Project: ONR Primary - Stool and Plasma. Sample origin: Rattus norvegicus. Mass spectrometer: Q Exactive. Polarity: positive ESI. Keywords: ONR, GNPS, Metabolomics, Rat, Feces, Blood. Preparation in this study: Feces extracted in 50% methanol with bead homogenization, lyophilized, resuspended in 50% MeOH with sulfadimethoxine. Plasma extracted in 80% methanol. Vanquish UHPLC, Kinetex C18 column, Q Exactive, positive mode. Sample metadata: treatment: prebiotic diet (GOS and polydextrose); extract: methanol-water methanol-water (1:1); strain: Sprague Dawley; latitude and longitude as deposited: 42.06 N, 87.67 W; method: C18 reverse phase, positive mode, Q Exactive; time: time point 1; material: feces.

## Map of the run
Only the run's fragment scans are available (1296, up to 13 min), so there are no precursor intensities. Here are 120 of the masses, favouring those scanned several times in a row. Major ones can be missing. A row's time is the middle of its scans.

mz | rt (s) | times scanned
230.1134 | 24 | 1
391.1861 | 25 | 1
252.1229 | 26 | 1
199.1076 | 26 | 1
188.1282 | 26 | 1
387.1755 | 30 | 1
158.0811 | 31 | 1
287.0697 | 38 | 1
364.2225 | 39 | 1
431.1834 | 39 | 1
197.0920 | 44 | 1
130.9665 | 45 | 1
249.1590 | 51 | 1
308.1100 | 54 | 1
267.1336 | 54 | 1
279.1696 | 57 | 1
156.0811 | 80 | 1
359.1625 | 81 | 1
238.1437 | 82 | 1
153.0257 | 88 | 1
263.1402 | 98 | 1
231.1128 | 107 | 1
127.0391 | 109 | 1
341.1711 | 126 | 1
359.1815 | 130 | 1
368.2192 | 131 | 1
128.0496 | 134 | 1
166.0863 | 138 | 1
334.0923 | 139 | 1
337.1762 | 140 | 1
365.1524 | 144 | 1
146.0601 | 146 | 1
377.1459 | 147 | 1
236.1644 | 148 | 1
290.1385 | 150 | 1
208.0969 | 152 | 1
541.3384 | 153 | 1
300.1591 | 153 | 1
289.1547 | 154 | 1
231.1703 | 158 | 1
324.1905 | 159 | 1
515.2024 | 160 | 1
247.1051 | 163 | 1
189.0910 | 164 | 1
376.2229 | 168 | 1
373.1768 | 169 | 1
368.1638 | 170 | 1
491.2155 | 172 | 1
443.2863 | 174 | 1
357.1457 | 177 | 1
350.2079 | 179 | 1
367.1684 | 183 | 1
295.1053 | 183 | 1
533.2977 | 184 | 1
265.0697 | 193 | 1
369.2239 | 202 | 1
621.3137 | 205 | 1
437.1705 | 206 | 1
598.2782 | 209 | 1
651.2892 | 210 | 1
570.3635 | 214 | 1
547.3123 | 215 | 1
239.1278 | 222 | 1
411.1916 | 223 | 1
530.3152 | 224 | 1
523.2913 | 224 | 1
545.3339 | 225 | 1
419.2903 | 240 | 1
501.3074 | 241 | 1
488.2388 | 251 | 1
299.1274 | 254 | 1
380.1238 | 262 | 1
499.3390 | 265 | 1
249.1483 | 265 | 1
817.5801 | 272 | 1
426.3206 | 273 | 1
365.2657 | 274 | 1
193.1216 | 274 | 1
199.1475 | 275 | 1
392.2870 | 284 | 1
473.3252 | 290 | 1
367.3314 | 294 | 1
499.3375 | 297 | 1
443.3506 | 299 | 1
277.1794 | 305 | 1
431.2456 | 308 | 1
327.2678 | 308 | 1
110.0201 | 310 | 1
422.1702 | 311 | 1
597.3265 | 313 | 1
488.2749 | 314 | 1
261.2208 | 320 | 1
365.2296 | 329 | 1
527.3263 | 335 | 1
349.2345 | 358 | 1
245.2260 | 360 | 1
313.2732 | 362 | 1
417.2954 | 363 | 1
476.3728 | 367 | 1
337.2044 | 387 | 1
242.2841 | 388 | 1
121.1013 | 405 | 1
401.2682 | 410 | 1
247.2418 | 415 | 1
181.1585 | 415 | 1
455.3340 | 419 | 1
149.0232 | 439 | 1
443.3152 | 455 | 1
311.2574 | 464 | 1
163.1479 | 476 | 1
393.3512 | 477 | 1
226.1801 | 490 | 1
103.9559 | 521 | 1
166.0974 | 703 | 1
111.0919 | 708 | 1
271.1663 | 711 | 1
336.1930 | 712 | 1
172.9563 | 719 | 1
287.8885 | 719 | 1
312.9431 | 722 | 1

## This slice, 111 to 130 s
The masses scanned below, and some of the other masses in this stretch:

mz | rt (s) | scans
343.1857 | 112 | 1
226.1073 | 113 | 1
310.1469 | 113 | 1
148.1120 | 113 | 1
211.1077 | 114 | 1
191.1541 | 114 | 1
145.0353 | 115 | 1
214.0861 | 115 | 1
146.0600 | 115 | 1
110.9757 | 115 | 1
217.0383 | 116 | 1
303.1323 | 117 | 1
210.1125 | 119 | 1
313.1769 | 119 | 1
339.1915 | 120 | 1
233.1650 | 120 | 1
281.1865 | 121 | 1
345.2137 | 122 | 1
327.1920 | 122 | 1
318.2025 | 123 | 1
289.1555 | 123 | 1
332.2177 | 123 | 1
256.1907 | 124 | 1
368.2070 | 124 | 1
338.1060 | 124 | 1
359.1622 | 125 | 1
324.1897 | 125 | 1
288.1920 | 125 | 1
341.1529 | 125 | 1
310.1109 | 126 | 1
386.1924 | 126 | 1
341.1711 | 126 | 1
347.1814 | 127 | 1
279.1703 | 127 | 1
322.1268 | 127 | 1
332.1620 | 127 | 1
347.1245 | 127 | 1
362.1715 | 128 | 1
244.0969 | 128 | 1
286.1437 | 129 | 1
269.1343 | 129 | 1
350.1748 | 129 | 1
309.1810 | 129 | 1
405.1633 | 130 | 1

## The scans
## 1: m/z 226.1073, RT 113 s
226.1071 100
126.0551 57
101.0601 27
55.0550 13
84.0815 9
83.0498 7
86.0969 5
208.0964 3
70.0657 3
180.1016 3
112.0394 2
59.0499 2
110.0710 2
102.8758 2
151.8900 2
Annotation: Ion C11H16NO4+, likely [M+H]+ of C11H15NO4; structure open.
Possible structures for C11H15NO4 [M+H]+ (probability): 5-(3-hydroxy-2-methyl-4-oxo-1-pyridinyl)pentanoic acid, Cc1c(O)c(=O)ccn1CCCCC(=O)O (0.17) | Cc1cc(O)cc(=O)n1CCCCC(=O)O (in silico) (0.06) | not listed (0.77)
Annotated peaks: 226.1071: C11H16NO4+ (precursor) | 208.0964: C11H14NO3+ | 180.1016: C10H14NO2+ | 126.0551: C6H8NO2+ | 101.0601: C5H9O2+ | 86.0969: C5H12N+ | 84.0815: C5H10N+ | 83.0498: C5H7O+ | 70.0657: C4H8N+ | 55.0550: C4H7+

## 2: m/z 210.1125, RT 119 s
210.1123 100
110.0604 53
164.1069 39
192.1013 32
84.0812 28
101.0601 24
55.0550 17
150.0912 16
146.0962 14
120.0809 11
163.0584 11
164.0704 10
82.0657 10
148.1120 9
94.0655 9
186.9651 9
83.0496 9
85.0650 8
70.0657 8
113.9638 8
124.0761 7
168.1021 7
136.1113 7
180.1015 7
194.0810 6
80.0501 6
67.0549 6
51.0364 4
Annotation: Composition C11H16NO3+; not identified further.
Annotated peaks: 210.1123: C11H16NO3+ (precursor) | 194.0810: C10H12NO3+ | 192.1013: C11H14NO2+ | 180.1015: C10H14NO2+ | 168.1021: C9H14NO2+ | 164.1069: C10H14NO+ | 164.0704: C9H10NO2+ | 150.0912: C9H12NO+ | 148.1120: C10H14N+ | 146.0962: C10H12N+ | 124.0761: C7H10NO+ | 120.0809: C8H10N+ | 110.0604: C6H8NO+ | 101.0601: C5H9O2+ | 94.0655: C6H8N+ | 85.0650: C5H9O+ | 84.0812: C5H10N+ | 83.0496: C5H7O+ | 82.0657: C5H8N+ | 80.0501: C5H6N+ | 70.0657: C4H8N+ | 67.0549: C5H7+ | 55.0550: C4H7+

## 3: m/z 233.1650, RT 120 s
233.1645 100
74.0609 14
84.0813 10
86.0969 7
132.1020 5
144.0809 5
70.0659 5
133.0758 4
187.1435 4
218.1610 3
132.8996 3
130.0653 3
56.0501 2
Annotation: Ion C14H21N2O+, likely [M+H]+ of C14H20N2O; structure open. A better scan would help confirm this.
Possible structures for C14H20N2O [M+H]+ (probability): Cc1cccc(C)c1NC(=O)C1CCCCN1 (0.08) | Pyrrocaine, Cc1cccc(C)c1NC(=O)CN1CCCC1 (0.03) | not listed (0.89)
Annotated peaks: 233.1645: C14H21N2O+ (precursor) | 144.0809: C10H10N+ | 133.0758: C8H9N2+ | 130.0653: C9H8N+ | 86.0969: C5H12N+ | 84.0813: C5H10N+ | 74.0609: C3H8NO+ | 70.0659: C4H8N+ | 56.0501: C3H6N+

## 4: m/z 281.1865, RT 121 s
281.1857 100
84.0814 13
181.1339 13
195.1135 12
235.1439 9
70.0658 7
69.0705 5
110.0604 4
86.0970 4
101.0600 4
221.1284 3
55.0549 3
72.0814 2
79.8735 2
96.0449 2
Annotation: Tentative composition C15H25N2O3+.
Annotated peaks: 281.1857: C15H25N2O3+ (precursor) | 235.1439: C13H19N2O2+ | 221.1284: C12H17N2O2+ | 195.1135: C10H15N2O2+ | 181.1339: C10H17N2O+ | 110.0604: C6H8NO+ | 101.0600: C5H9O2+ | 96.0449: C5H6NO+ | 86.0970: C5H12N+ | 84.0814: C5H10N+ | 72.0814: C4H10N+ | 70.0658: C4H8N+ | 69.0705: C5H9+ | 55.0549: C4H7+

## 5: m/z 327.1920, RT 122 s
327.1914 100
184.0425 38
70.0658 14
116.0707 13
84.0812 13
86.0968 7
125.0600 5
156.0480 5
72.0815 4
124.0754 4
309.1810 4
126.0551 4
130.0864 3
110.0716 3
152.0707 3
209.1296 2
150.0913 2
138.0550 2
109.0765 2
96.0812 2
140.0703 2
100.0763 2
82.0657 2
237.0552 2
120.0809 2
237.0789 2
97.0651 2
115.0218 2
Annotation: Low-mass fragments fit 152.0707 C8H10NO2+, 138.0550 C7H8NO2+, 130.0864 C6H12NO2+, 126.0551 C6H8NO2+, 125.0600 C7H9O2+, 116.0707 C5H10NO2+, 110.0716 C5H8N3+, 109.0765 C6H9N2+, 100.0763 C5H10NO+, 96.0812 C6H10N+, 86.0968 C5H12N+, 84.0812 C5H10N+, 72.0815 C4H10N+, 70.0658 C4H8N+.

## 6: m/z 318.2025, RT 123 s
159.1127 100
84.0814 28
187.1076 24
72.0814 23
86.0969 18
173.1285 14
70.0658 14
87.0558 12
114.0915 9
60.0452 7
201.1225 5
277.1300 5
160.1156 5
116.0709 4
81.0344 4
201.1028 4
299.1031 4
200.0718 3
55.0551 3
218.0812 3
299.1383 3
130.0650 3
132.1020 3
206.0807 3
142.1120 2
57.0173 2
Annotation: Ion C14H28N3O5+, likely [M+H]+ of C14H27N3O5; structure open. Likely class: Carboxylic acids and derivatives.
Possible structures for C14H27N3O5 [M+H]+ (probability): Ser-Val-Ile, CCC(C)C(NC(=O)C(NC(=O)C(N)CO)C(C)C)C(=O)O (0.20) | Ser-Val-Leu, CC(C)CC(NC(=O)C(NC(=O)C(N)CO)C(C)C)C(=O)O (0.15) | Ser-Leu-Val, CC(C)CC(NC(=O)C(N)CO)C(=O)NC(C(=O)O)C(C)C (0.07) | not listed (0.58)
Annotated peaks: 187.1076: C8H15N2O3+ | 173.1285: C8H17N2O2+ | 159.1127: C7H15N2O2+ | 116.0709: C5H10NO2+ | 114.0915: C6H12NO+ | 87.0558: C3H7N2O+ | 86.0969: C5H12N+ | 84.0814: C5H10N+ | 81.0344: C5H5O+ | 72.0814: C4H10N+ | 70.0658: C4H8N+ | 60.0452: C2H6NO+

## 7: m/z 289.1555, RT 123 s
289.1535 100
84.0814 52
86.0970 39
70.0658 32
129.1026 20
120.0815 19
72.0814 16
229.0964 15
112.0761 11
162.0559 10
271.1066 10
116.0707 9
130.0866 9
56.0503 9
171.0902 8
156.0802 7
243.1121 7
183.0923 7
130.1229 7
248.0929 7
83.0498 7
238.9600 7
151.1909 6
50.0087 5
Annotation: Low-mass fragments fit 130.1229 C7H16NO+, 130.0866 C6H12NO2+, 129.1026 C6H13N2O+, 120.0815 C8H10N+, 116.0707 C5H10NO2+, 112.0761 C6H10NO+, 86.0970 C5H12N+, 84.0814 C5H10N+, 83.0498 C5H7O+, 72.0814 C4H10N+, 70.0658 C4H8N+. Tentative formulas, best first: C16H21N2O3+ 0.11.

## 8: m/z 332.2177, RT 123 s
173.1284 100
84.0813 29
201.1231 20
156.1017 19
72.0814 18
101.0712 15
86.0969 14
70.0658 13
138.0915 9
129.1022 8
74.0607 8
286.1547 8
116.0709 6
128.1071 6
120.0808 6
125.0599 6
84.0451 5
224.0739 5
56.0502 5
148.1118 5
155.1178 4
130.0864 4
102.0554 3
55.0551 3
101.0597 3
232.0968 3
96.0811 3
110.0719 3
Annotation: Ion C15H30N3O5+, likely [M+H]+ of C15H29N3O5; structure open.
Possible structures for C15H29N3O5 [M+H]+ (probability): Thr-Val-Leu, CC(C)CC(NC(=O)C(NC(=O)C(N)C(C)O)C(C)C)C(=O)O (0.21) | Thr-Val-Ile, CCC(C)C(NC(=O)C(NC(=O)C(N)C(C)O)C(C)C)C(=O)O (0.09) | not listed (0.70)
Annotated peaks: 201.1231: C9H17N2O3+ | 173.1284: C8H17N2O2+ | 156.1017: C8H14NO2+ | 148.1118: C10H14N+ | 138.0915: C8H12NO+ | 129.1022: C6H13N2O+ | 128.1071: C7H14NO+ | 125.0599: C7H9O2+ | 120.0808: C8H10N+ | 116.0709: C5H10NO2+ | 101.0712: C4H9N2O+ | 86.0969: C5H12N+ | 84.0813: C5H10N+ | 84.0451: C4H6NO+ | 74.0607: C3H8NO+ | 72.0814: C4H10N+ | 70.0658: C4H8N+ | 56.0502: C3H6N+

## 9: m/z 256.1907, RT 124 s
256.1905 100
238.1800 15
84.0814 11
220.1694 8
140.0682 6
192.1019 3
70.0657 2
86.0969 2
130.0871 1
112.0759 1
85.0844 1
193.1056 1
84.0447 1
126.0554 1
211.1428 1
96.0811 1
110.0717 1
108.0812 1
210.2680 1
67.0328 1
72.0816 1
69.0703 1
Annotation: Composition C14H26NO3+; not identified further. A better scan would help confirm this.
Annotated peaks: 256.1905: C14H26NO3+ (precursor) | 238.1800: C14H24NO2+ | 220.1694: C14H22NO+ | 130.0871: C6H12NO2+ | 126.0554: C6H8NO2+ | 112.0759: C6H10NO+ | 108.0812: C7H10N+ | 96.0811: C6H10N+ | 86.0969: C5H12N+ | 84.0814: C5H10N+ | 84.0447: C4H6NO+ | 72.0816: C4H10N+ | 70.0657: C4H8N+

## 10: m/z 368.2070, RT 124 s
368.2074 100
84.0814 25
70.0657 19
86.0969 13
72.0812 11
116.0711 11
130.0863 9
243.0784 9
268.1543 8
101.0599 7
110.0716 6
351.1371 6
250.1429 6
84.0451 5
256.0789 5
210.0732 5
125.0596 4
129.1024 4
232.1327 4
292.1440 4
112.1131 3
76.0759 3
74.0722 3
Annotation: Tentative formulas, best first: C19H30NO6+ 0.57. If C19H30NO6+: fragments: 268.1543 C14H22NO4+, 232.1327 C14H18NO2+, 125.0596 C7H9O2+, 101.0599 C5H9O2+.

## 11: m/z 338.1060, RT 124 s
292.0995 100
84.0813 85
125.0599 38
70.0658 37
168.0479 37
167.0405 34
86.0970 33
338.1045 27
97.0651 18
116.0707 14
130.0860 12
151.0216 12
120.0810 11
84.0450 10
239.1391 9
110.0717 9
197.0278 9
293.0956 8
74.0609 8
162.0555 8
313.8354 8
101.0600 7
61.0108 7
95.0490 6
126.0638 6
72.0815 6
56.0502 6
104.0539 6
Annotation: Low-mass fragments fit 125.0599 C7H9O2+, 120.0810 C8H10N+, 116.0707 C5H10NO2+, 110.0717 C5H8N3+, 101.0600 C5H9O2+, 97.0651 C6H9O+, 95.0490 C6H7O+, 86.0970 C5H12N+, 84.0813 C5H10N+, 84.0450 C4H6NO+, 72.0815 C4H10N+, 70.0658 C4H8N+, 56.0502 C3H6N+.

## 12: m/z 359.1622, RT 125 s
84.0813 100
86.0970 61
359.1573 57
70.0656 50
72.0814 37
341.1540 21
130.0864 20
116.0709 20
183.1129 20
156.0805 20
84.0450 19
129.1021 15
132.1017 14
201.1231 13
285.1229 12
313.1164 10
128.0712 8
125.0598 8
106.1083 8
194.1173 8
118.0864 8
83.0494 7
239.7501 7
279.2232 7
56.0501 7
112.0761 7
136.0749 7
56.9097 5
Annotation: Low-mass fragments fit 156.0805 C11H10N+, 130.0864 C6H12NO2+, 128.0712 C6H10NO2+, 125.0598 C7H9O2+, 118.0864 C5H12NO2+, 116.0709 C5H10NO2+, 112.0761 C6H10NO+, 86.0970 C5H12N+, 84.0813 C5H10N+, 84.0450 C4H6NO+, 83.0494 C5H7O+, 72.0814 C4H10N+, 70.0656 C4H8N+, 56.0501 C3H6N+. Tentative formulas, best first: C16H27N2O5S+ 0.11.

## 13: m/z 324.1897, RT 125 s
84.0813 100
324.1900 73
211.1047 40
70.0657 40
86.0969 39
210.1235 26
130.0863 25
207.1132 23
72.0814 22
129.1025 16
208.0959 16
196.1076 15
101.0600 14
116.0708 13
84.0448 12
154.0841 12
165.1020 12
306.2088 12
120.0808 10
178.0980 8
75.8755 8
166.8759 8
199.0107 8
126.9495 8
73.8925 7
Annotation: Tentative composition C14H27N3NaO4+. This ion alone may not settle the call.
Annotated peaks: 324.1900: C14H27N3NaO4+ (precursor) | 211.1047: C8H16N2NaO3+ | 210.1235: C10H16N3O2+ | 207.1132: C11H15N2O2+ | 178.0980: C9H12N3O+ | 165.1020: C9H13N2O+ | 154.0841: C6H13NNaO2+ | 130.0863: C6H12NO2+ | 129.1025: C6H13N2O+ | 120.0808: C8H10N+ | 116.0708: C5H10NO2+ | 101.0600: C5H9O2+ | 86.0969: C5H12N+ | 84.0813: C5H10N+ | 84.0448: C4H6NO+ | 72.0814: C4H10N+ | 70.0657: C4H8N+

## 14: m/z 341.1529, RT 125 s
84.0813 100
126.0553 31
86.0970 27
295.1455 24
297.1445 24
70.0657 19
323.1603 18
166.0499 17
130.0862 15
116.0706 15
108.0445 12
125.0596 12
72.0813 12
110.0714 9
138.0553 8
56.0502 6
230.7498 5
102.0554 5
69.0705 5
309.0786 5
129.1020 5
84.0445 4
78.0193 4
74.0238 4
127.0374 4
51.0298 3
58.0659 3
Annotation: Tentative formulas, best first: C16H25N2O4S+ 0.67. The first would be C16H24N2O4S as [M+H]+. If C16H25N2O4S+: assigned ions: 166.0499 C8H8NO3+, 138.0553 C7H8NO2+, 130.0862 C6H12NO2+, 129.1020 C6H13N2O+, 126.0553 C6H8NO2+, 125.0596 C7H9O2+, 116.0706 C5H10NO2+, 108.0445 C6H6NO+, 102.0554 C4H8NO2+, 86.0970 C5H12N+, 84.0813 C5H10N+, 84.0445 C4H6NO+, 78.0193 CH4NO3+, 74.0238 C2H4NO2+, 72.0813 C4H10N+, 70.0657 C4H8N+, 69.0705 C5H9+, 56.0502 C3H6N+.

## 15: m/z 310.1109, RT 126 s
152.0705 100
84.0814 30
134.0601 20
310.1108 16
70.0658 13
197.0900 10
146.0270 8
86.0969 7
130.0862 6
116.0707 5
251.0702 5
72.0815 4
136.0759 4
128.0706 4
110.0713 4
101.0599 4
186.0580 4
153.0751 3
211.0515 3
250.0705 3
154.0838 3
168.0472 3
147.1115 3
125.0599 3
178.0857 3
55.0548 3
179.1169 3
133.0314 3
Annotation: Low-mass fragments fit 130.0862 C6H12NO2+, 116.0707 C5H10NO2+, 86.0969 C5H12N+, 84.0814 C5H10N+, 70.0658 C4H8N+. Tentative formulas, best first: C15H20NO4S+ 0.18.

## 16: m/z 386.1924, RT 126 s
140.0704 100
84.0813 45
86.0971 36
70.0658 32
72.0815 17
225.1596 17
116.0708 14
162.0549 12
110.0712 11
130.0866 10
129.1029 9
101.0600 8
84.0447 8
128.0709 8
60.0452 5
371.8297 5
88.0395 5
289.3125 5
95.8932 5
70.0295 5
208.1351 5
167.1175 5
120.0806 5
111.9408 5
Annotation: Low-mass fragments fit 130.0866 C6H12NO2+, 129.1029 C6H13N2O+, 128.0709 C6H10NO2+, 116.0708 C5H10NO2+, 110.0712 C5H8N3+, 101.0600 C5H9O2+, 88.0395 C3H6NO2+, 86.0971 C5H12N+, 84.0813 C5H10N+, 84.0447 C4H6NO+, 72.0815 C4H10N+, 70.0658 C4H8N+. Tentative formulas, best first: C18H32N3O2S2+ 0.15.

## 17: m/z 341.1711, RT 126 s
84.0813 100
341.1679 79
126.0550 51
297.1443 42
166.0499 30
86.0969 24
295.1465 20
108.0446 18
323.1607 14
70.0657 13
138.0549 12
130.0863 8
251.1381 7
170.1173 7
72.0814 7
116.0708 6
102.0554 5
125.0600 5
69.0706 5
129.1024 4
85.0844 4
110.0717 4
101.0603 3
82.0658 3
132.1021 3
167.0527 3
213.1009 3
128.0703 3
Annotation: Mass differences fit H2O to 323.1607. Tentative formulas, best first: C16H25N2O6+ 0.74. The first would be C16H24N2O6 as [M+H]+. If C16H25N2O6+: assigned product ions: 323.1607 C16H23N2O5+, 297.1443 C14H21N2O5+, 170.1173 C9H16NO2+, 166.0499 C8H8NO3+, 138.0549 C7H8NO2+, 130.0863 C6H12NO2+, 129.1024 C6H13N2O+, 126.0550 C6H8NO2+, 125.0600 C7H9O2+, 116.0708 C5H10NO2+, 108.0446 C6H6NO+, 102.0554 C4H8NO2+, 86.0969 C5H12N+, 84.0813 C5H10N+, 72.0814 C4H10N+, 70.0657 C4H8N+, 69.0706 C5H9+.

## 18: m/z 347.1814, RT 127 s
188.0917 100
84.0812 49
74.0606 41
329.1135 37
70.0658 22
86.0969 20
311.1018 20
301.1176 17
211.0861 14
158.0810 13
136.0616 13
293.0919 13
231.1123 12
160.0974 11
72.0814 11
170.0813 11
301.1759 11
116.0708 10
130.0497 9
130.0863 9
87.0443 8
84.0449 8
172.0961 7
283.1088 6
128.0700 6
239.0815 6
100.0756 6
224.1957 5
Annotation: Mass differences fit CH2O2 to 301.1759. Tentative formulas, best first: C15H27N2O7+ 0.78. The first would be C15H26N2O7 as [M+H]+. If C15H27N2O7+: fragments: 301.1759 C14H25N2O5+, 231.1123 C13H15N2O2+, 188.0917 C8H14NO4+, 170.0813 C8H12NO3+, 160.0974 C7H14NO3+, 158.0810 C7H12NO3+, 136.0616 C4H10NO4+, 130.0863 C6H12NO2+, 130.0497 C5H8NO3+, 128.0700 C6H10NO2+, 116.0708 C5H10NO2+, 100.0756 C5H10NO+, 87.0443 C4H7O2+, 86.0969 C5H12N+, 84.0812 C5H10N+, 84.0449 C4H6NO+, 74.0606 C3H8NO+, 72.0814 C4H10N+, 70.0658 C4H8N+.

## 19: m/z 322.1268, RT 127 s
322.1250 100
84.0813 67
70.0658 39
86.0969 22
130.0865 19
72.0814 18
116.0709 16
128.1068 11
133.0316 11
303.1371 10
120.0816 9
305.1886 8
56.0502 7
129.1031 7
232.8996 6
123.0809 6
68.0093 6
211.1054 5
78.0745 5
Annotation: Low-mass fragments fit 130.0865 C6H12NO2+, 129.1031 C6H13N2O+, 123.0809 C8H11O+, 120.0816 C8H10N+, 116.0709 C5H10NO2+, 86.0969 C5H12N+, 84.0813 C5H10N+, 72.0814 C4H10N+, 70.0658 C4H8N+, 56.0502 C3H6N+.

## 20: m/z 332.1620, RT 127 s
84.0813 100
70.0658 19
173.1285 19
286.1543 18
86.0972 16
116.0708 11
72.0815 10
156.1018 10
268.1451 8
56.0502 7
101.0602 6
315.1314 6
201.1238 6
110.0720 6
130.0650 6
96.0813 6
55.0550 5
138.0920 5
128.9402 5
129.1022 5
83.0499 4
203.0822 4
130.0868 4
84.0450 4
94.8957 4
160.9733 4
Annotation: Low-mass fragments fit 173.1285 C8H17N2O2+, 138.0920 C8H12NO+, 130.0650 C9H8N+, 116.0708 C5H10NO2+, 101.0602 C5H9O2+, 96.0813 C6H10N+, 86.0972 C5H12N+, 84.0813 C5H10N+, 72.0815 C4H10N+, 70.0658 C4H8N+, 55.0550 C4H7+.

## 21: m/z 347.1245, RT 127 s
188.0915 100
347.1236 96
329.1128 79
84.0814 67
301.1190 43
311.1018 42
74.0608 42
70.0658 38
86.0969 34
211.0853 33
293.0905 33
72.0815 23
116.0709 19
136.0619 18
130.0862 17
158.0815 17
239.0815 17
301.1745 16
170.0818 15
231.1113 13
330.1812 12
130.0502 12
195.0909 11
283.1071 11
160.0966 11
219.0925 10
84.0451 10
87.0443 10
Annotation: Mass differences fit CH2O2 to 301.1190. Tentative formulas, best first: C17H19N2O6+ 0.63. The first would be C17H18N2O6 as [M+H]+. If C17H19N2O6+: assigned product ions: 329.1128 C17H17N2O5+, 301.1190 C16H17N2O4+, 239.0815 C14H11N2O2+, 219.0925 C15H11N2+, 188.0915 C8H14NO4+, 170.0818 C8H12NO3+, 160.0966 C7H14NO3+, 158.0815 C7H12NO3+, 130.0862 C6H12NO2+, 130.0502 C5H8NO3+, 116.0709 C5H10NO2+, 87.0443 C4H7O2+, 86.0969 C5H12N+, 84.0814 C5H10N+, 84.0451 C4H6NO+, 74.0608 C3H8NO+, 72.0815 C4H10N+, 70.0658 C4H8N+.

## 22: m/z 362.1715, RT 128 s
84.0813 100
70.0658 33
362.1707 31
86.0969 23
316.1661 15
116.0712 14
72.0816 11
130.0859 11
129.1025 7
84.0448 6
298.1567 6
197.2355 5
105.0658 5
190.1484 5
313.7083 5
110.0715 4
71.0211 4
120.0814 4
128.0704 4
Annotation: Mass differences fit CH2O2 to 316.1661. Low-mass fragments fit 129.1025 C6H13N2O+, 116.0712 C5H10NO2+, 105.0658 C3H9N2O2+, 86.0969 C5H12N+, 84.0813 C5H10N+, 84.0448 C4H6NO+, 72.0816 C4H10N+, 70.0658 C4H8N+. Tentative formulas, best first: C18H24N3O5+ 0.41.

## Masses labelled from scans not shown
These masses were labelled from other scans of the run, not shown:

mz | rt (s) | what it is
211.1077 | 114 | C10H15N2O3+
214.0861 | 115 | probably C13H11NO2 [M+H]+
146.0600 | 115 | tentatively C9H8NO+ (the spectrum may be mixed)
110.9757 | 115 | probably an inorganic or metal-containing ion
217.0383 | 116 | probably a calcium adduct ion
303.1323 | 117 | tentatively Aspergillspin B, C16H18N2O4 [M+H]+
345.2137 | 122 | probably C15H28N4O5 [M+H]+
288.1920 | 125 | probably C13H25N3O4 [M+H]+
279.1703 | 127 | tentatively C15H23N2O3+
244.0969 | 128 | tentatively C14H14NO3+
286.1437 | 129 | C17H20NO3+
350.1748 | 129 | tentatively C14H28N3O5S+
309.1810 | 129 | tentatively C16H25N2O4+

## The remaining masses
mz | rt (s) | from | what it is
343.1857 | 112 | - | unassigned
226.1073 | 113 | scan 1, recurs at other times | probably C11H15NO4 [M+H]+ (perhaps background, or a peak's tail)
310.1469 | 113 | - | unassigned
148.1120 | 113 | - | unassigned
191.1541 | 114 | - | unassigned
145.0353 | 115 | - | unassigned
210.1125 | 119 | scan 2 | C11H16NO3+
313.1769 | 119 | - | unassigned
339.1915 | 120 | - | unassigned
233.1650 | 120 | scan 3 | probably C14H20N2O [M+H]+
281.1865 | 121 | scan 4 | tentatively C15H25N2O3+
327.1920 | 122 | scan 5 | unassigned
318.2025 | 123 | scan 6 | probably C14H27N3O5 [M+H]+
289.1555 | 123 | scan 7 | unassigned
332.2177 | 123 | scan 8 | probably C15H29N3O5 [M+H]+
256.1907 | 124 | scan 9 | probably C14H26NO3+
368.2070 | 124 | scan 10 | unassigned
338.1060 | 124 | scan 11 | unassigned
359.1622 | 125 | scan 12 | unassigned
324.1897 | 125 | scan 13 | tentatively C14H27N3NaO4+
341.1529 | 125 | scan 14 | unassigned
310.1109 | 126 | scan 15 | unassigned
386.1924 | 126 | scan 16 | unassigned
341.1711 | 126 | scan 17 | unassigned
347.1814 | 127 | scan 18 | unassigned
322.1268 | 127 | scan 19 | unassigned
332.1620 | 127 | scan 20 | unassigned
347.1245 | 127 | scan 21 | unassigned
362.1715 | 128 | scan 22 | unassigned
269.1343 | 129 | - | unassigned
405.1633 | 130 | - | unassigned